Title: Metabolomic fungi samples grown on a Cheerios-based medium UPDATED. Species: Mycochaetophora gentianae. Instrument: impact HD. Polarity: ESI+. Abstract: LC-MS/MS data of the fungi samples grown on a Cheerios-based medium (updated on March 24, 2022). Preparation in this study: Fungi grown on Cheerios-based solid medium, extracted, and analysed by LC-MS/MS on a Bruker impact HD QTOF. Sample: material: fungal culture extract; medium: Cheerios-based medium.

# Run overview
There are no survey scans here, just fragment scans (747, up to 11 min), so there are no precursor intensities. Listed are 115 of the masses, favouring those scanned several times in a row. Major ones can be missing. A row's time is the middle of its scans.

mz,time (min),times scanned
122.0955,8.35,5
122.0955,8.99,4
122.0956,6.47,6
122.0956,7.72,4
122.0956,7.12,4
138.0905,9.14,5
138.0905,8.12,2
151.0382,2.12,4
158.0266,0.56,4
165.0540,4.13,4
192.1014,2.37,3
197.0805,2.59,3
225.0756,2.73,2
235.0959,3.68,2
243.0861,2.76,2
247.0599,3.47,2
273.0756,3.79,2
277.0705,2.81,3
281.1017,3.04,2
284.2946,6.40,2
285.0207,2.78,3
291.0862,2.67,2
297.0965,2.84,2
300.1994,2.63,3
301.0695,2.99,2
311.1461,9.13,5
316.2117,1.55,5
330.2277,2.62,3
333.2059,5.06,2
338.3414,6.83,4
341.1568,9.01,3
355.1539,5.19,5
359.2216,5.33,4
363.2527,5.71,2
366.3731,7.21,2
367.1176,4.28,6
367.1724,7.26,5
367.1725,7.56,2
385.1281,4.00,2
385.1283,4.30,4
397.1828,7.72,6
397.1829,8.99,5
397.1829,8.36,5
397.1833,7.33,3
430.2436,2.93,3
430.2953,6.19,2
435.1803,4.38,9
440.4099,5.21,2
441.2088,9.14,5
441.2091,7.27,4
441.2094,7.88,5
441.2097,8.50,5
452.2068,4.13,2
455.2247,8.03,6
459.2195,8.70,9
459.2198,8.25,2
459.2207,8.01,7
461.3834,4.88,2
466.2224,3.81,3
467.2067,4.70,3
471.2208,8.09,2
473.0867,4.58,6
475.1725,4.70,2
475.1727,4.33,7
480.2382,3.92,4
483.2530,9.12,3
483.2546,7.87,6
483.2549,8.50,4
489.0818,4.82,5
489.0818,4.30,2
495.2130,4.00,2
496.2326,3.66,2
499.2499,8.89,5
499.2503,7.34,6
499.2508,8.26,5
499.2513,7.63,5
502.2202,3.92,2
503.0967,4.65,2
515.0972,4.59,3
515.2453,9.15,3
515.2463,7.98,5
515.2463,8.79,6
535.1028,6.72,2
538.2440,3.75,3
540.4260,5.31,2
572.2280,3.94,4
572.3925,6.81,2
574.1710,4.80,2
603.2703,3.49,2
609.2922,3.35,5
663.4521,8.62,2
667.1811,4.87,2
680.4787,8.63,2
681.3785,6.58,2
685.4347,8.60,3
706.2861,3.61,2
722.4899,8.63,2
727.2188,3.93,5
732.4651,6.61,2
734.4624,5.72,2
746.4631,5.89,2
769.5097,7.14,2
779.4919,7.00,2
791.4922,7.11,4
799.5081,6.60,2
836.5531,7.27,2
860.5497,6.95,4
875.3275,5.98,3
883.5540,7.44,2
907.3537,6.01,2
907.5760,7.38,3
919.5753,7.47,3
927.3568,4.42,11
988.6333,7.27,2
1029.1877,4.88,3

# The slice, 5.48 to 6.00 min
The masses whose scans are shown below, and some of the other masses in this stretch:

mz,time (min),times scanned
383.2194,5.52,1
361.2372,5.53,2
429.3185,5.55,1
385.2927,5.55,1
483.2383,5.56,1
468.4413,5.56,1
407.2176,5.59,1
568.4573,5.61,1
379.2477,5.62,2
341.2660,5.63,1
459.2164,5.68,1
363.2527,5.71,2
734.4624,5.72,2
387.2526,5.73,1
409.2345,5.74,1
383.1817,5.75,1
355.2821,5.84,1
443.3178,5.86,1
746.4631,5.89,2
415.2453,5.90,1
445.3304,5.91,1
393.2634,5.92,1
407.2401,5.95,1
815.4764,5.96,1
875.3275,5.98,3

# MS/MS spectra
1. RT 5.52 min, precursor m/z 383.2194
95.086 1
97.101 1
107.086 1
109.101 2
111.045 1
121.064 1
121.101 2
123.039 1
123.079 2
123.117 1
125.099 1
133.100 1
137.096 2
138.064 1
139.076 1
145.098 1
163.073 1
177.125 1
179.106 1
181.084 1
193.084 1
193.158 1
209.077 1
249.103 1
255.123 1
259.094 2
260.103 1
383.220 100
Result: Ion formula probably C22H32NaO4+. Estimated probability 0.87.
Peak formulas, by exact mass: 95.086 C7H11+; 97.101 C7H13+; 107.086 C8H11+; 109.101 C8H13+; 121.064 C8H9O+; 121.101 C9H13+; 123.117 C9H15+; 133.100 C10H13+; 137.096 C9H13O+; 163.073 C8H12NaO2+; 177.125 C10H18NaO+; 179.106 C11H15O2+; 181.084 C8H14NaO3+; 193.084 C11H13O3+; 193.158 C13H21O+; 209.077 C9H14NaO4+; 383.220 C22H32NaO4+ precursor
Chance of each structure for C22H32O4 [M+Na]+: 11,17-dihydroxy-6-methylpregn-4-ene-3,20-dione, CC(=O)C1(O)CCC2C3CC(C)C4=CC(=O)CCC4(C)C3C(O)CC21C, p=0.10; CC(=O)OC1OC(=O)C=C1CCC1(C)C(C)CCC2(C)C(C)=CCCC21, p=0.06; other, p=0.84

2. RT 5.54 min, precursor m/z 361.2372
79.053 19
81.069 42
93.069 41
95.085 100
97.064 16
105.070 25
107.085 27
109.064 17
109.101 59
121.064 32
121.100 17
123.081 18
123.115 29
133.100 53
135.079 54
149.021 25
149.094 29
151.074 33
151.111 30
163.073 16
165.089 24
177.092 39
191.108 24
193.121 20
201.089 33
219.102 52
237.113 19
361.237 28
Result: Ion C22H33O4+, likely [M+H]+ of C22H32O4; structure open. Estimated probability 0.78.
Peak formulas, by exact mass: 79.053 C6H7+; 81.069 C6H9+; 93.069 C7H9+; 95.085 C7H11+; 97.064 C6H9O+; 105.070 C8H9+; 107.085 C8H11+; 109.064 C7H9O+; 109.101 C8H13+; 121.064 C8H9O+; 133.100 C10H13+; 135.079 C9H11O+; 151.111 C10H15O+; 193.121 C12H17O2+; 361.237 C22H33O4+ precursor

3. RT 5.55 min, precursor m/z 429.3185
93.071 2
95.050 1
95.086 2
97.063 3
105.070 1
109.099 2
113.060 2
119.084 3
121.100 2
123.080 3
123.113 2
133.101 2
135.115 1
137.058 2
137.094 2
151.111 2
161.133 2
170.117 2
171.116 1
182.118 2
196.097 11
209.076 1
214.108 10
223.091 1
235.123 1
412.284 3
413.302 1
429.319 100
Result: Small ions: 171.116 C13H15+, 170.117 C9H16NO2+, 133.101 C10H13+, 121.100 C9H13+, 119.084 C9H11+, 113.060 C6H9O2+, 105.070 C8H9+, 95.050 C6H7O+.

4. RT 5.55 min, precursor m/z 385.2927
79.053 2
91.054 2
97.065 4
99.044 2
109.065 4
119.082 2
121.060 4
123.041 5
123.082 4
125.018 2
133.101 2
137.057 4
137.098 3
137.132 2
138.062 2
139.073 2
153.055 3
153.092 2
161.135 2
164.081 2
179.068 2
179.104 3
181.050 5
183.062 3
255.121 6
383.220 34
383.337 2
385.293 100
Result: Small ions: 137.132 C10H17+, 133.101 C10H13+, 109.065 C7H9O+, 99.044 C5H7O2+, 97.065 C6H9O+, 91.054 C7H7+.

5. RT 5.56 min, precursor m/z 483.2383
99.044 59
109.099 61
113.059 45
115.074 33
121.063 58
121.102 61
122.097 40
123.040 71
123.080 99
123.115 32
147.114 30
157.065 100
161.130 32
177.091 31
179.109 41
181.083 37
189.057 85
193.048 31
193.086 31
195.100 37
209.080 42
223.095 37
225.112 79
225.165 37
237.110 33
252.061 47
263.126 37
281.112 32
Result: Small ions: 113.059 C6H9O2+, 99.044 C5H7O2+.

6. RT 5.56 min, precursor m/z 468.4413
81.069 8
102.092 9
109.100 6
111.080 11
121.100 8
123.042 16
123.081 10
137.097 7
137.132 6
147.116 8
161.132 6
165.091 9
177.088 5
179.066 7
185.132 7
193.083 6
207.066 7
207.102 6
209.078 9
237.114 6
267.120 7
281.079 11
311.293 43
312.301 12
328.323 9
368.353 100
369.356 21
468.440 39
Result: Ion formula probably C29H58NO3+.

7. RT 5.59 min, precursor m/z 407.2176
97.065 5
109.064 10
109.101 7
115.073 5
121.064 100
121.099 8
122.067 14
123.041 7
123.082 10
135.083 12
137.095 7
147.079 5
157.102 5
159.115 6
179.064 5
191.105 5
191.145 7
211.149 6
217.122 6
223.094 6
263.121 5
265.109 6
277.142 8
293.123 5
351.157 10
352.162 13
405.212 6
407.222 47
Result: Small ions: 109.101 C8H13+, 97.065 C6H9O+.

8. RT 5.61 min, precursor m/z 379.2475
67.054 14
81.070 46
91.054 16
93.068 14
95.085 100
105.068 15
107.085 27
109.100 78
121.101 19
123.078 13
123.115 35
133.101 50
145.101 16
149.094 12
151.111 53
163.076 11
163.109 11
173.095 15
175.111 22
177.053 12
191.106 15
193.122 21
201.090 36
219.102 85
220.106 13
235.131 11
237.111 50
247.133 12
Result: Composition C22H35O5+; not identified further. Estimated probability 1.00.
Peak formulas, by exact mass: 67.054 C5H7+; 81.070 C6H9+; 91.054 C7H7+; 95.085 C7H11+; 107.085 C8H11+; 109.100 C8H13+; 121.101 C9H13+; 133.101 C10H13+; 145.101 C11H13+; 151.111 C10H15O+; 163.076 C10H11O2+; 173.095 C12H13O+; 175.111 C12H15O+; 177.053 C10H9O3+; 191.106 C12H15O2+; 193.122 C12H17O2+; 201.090 C13H13O2+; 219.102 C13H15O3+; 237.111 C13H17O4+

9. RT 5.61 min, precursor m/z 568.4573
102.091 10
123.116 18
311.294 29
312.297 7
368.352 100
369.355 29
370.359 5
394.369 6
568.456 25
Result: Ion C33H62NO6+, likely [M+H]+ of C33H61NO6; structure open. Estimated probability 0.85.
Peak formulas, by exact mass: 102.091 C5H12NO+; 123.116 C9H15+; 311.294 C20H39O2+; 368.352 C23H46NO2+; 568.456 C33H62NO6+ precursor
Chance of each structure for C33H61NO6 [M+H]+: CCCCCCCCCCCCCCCCCC(=O)OCCN1C(C)(C)CC(OC(=O)CCC(=O)O)CC1(C)C (in silico), p=0.21; other, p=0.79

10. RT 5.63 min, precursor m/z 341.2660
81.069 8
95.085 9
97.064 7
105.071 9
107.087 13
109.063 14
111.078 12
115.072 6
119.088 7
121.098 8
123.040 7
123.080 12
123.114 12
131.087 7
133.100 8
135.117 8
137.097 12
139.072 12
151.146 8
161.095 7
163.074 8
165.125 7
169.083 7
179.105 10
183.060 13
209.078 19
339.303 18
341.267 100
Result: Small ions: 135.117 C10H15+, 133.100 C10H13+, 95.085 C7H11+, 81.069 C6H9+.

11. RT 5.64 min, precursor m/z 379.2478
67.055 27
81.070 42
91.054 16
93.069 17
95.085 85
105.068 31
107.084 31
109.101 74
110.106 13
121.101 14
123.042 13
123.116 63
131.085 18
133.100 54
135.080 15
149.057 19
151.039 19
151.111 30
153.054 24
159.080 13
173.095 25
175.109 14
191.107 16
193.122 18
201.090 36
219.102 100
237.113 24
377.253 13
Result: Ion C22H35O5+, likely [M+H]+ of C22H34O5; structure open. Estimated probability 0.83.
Peak formulas, by exact mass: 81.070 C6H9+; 91.054 C7H7+; 93.069 C7H9+; 95.085 C7H11+; 107.084 C8H11+; 109.101 C8H13+; 121.101 C9H13+; 123.116 C9H15+; 131.085 C10H11+; 135.080 C9H11O+; 151.039 C8H7O3+; 151.111 C10H15O+; 153.054 C8H9O3+; 159.080 C11H11O+; 173.095 C12H13O+; 191.107 C12H15O2+; 193.122 C12H17O2+; 201.090 C13H13O2+

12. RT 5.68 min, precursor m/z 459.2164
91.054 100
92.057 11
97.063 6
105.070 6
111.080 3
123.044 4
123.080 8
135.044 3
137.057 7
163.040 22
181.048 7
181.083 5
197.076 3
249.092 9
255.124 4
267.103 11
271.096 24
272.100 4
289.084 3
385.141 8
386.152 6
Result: Small ions: 105.070 C8H9+, 91.054 C7H7+.

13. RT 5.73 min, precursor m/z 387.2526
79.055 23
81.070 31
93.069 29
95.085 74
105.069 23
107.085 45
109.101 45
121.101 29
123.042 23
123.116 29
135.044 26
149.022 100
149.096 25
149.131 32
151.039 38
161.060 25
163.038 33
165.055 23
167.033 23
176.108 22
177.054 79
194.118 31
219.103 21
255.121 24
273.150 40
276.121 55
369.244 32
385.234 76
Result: Composition C24H35O4+; not identified further. Estimated probability 0.98.
Peak formulas, by exact mass: 79.055 C6H7+; 81.070 C6H9+; 93.069 C7H9+; 95.085 C7H11+; 105.069 C8H9+; 107.085 C8H11+; 109.101 C8H13+; 121.101 C9H13+; 123.116 C9H15+; 135.044 C8H7O2+; 149.022 C8H5O3+; 149.096 C10H13O+; 151.039 C8H7O3+; 163.038 C9H7O3+; 165.055 C9H9O3+; 167.033 C8H7O4+; 177.054 C10H9O3+

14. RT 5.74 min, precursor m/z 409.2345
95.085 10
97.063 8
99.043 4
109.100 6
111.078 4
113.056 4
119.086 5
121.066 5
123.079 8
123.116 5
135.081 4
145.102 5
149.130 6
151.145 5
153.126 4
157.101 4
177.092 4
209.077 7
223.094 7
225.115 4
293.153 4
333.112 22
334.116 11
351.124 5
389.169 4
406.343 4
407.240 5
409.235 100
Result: Ion formula probably C24H34NaO4+. Estimated probability 0.86.
Peak formulas, by exact mass: 95.085 C7H11+; 99.043 C5H7O2+; 109.100 C8H13+; 111.078 C5H12NaO+; 113.056 C4H10NaO2+; 119.086 C9H11+; 123.116 C9H15+; 153.126 C10H17O+; 157.101 C12H13+; 209.077 C9H14NaO4+; 409.235 C24H34NaO4+ precursor
Chance of each structure for C24H34O4 [M+Na]+: Algestone acetonide, CC(=O)C12OC(C)(C)OC1CC1C3CCC4=CC(=O)CCC4(C)C3CCC12C, p=0.26; Proligestone, CCC1OC2(C(C)=O)CCC3(O1)C1CCC4=CC(=O)CCC4(C)C1CCC23C, p=0.13; CC(=O)OCC=C1CCC2C3CCC4=CC(=O)C(C)CC4(C)C3C(O)CC12C, p=0.08; CC(=O)OCC=C1CCC2C3CC(C)C4=CC(=O)CCC4(C)C3C(O)CC12C, p=0.07; other, p=0.46

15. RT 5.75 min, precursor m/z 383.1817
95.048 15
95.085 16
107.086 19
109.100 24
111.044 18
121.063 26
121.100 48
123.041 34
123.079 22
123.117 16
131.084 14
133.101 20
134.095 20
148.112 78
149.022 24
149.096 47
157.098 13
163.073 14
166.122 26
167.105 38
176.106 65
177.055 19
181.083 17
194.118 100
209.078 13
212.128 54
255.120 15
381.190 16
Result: Small ions: 166.122 C10H16NO+, 148.112 C10H14N+, 134.095 C9H12N+, 133.101 C10H13+, 121.100 C9H13+, 111.044 C6H7O2+, 95.085 C7H11+.

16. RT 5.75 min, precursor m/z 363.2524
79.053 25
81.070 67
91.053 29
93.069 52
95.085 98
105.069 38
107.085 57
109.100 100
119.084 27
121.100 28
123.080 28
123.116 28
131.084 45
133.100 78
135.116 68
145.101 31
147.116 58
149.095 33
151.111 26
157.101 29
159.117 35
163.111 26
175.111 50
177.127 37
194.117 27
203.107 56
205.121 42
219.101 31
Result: Composition C22H35O4+; not identified further. Estimated probability 0.99.
Peak formulas, by exact mass: 79.053 C6H7+; 81.070 C6H9+; 91.053 C7H7+; 93.069 C7H9+; 95.085 C7H11+; 105.069 C8H9+; 107.085 C8H11+; 109.100 C8H13+; 121.100 C9H13+; 123.116 C9H15+; 135.116 C10H15+; 145.101 C11H13+; 147.116 C11H15+; 149.095 C10H13O+; 151.111 C10H15O+; 157.101 C12H13+; 163.111 C11H15O+; 175.111 C12H15O+; 177.127 C12H17O+; 203.107 C13H15O2+; 205.121 C13H17O2+; 219.101 C13H15O3+

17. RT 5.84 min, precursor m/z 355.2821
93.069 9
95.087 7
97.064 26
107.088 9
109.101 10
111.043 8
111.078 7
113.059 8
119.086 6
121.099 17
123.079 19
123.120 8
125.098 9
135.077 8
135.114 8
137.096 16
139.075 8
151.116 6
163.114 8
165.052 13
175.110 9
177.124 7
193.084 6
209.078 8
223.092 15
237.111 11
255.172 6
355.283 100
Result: Ion formula probably C21H39O4+. A better scan would help confirm this.

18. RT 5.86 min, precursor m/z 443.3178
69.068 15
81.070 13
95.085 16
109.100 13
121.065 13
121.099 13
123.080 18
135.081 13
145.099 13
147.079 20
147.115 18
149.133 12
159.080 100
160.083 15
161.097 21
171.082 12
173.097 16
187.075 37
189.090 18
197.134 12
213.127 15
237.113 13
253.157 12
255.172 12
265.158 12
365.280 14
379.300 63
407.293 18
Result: Precursor loses CH2O2 + H2O to 379.300. Small ions: 135.081 C9H11O+, 121.065 C8H9O+, 95.085 C7H11+, 81.070 C6H9+.

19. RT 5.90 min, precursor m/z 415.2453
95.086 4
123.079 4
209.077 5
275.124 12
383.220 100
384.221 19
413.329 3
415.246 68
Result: Ion formula probably C23H36NaO5+.

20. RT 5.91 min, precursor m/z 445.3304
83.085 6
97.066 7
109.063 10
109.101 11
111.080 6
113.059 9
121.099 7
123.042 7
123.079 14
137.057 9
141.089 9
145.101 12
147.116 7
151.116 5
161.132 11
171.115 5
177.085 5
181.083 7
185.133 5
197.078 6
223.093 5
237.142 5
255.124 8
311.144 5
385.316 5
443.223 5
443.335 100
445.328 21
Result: Ion formula probably C28H45O4+. A better scan would help confirm this. Some main peaks are unassigned, so the spectrum may be mixed.

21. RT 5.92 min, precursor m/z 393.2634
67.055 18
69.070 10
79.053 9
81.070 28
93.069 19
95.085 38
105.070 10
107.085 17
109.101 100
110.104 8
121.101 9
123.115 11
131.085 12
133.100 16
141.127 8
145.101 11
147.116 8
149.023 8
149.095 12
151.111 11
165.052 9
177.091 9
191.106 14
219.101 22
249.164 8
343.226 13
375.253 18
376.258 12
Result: Composition C23H37O5+; not identified further. Estimated probability 0.99.
Peak formulas, by exact mass: 67.055 C5H7+; 69.070 C5H9+; 79.053 C6H7+; 81.070 C6H9+; 93.069 C7H9+; 95.085 C7H11+; 105.070 C8H9+; 107.085 C8H11+; 109.101 C8H13+; 121.101 C9H13+; 131.085 C10H11+; 133.100 C10H13+; 141.127 C9H17O+; 145.101 C11H13+; 147.116 C11H15+; 149.023 C8H5O3+; 149.095 C10H13O+; 151.111 C10H15O+; 177.091 C11H13O2+; 191.106 C12H15O2+; 219.101 C13H15O3+; 343.226 C22H31O3+; 375.253 C23H35O4+ (loss of H2O); 376.258 C23H36O4+•

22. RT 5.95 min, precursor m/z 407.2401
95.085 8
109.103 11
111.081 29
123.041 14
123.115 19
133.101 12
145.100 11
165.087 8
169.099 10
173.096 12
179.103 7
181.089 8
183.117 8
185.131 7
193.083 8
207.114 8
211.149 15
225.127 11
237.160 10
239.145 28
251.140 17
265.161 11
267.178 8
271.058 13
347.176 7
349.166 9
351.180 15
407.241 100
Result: Ion formula probably C21H36NaO6+. A better scan would help confirm this.

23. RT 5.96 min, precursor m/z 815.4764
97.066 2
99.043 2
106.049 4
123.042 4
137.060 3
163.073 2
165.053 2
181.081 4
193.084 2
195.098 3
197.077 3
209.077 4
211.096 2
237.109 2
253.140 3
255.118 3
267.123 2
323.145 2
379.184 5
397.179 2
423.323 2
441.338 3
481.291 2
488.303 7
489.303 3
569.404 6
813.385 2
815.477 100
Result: Unassigned.

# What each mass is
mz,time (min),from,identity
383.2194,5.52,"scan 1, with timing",probably [M+Na]+ of the molecule that gives 361.2372 (C22H32O4)
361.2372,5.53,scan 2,probably C22H32O4 [M+H]+
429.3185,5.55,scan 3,no label
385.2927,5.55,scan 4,no label
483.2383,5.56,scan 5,no label
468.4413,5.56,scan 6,tentatively C29H58NO3+
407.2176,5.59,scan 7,no label
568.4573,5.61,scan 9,probably C33H61NO6 [M+H]+
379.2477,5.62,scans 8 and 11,probably C22H34O5 [M+H]+
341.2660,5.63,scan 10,no label
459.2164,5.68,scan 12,no label
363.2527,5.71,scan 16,C22H35O4+
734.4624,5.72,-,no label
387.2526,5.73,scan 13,C24H35O4+
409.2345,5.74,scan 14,tentatively C24H34NaO4+
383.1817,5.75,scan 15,no label
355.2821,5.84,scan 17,tentatively C21H39O4+
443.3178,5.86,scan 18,no label
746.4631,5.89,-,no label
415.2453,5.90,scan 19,tentatively C23H36NaO5+
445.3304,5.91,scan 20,tentatively C28H45O4+ (the spectrum may be mixed)
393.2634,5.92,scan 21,C23H37O5+
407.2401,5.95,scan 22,tentatively C21H36NaO6+
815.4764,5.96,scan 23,no label
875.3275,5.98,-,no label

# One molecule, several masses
- At 5.53 min, 2 masses probably come from one molecule, C22H32O4: 361.2372 [M+H]+ and 383.2194 [M+Na]+.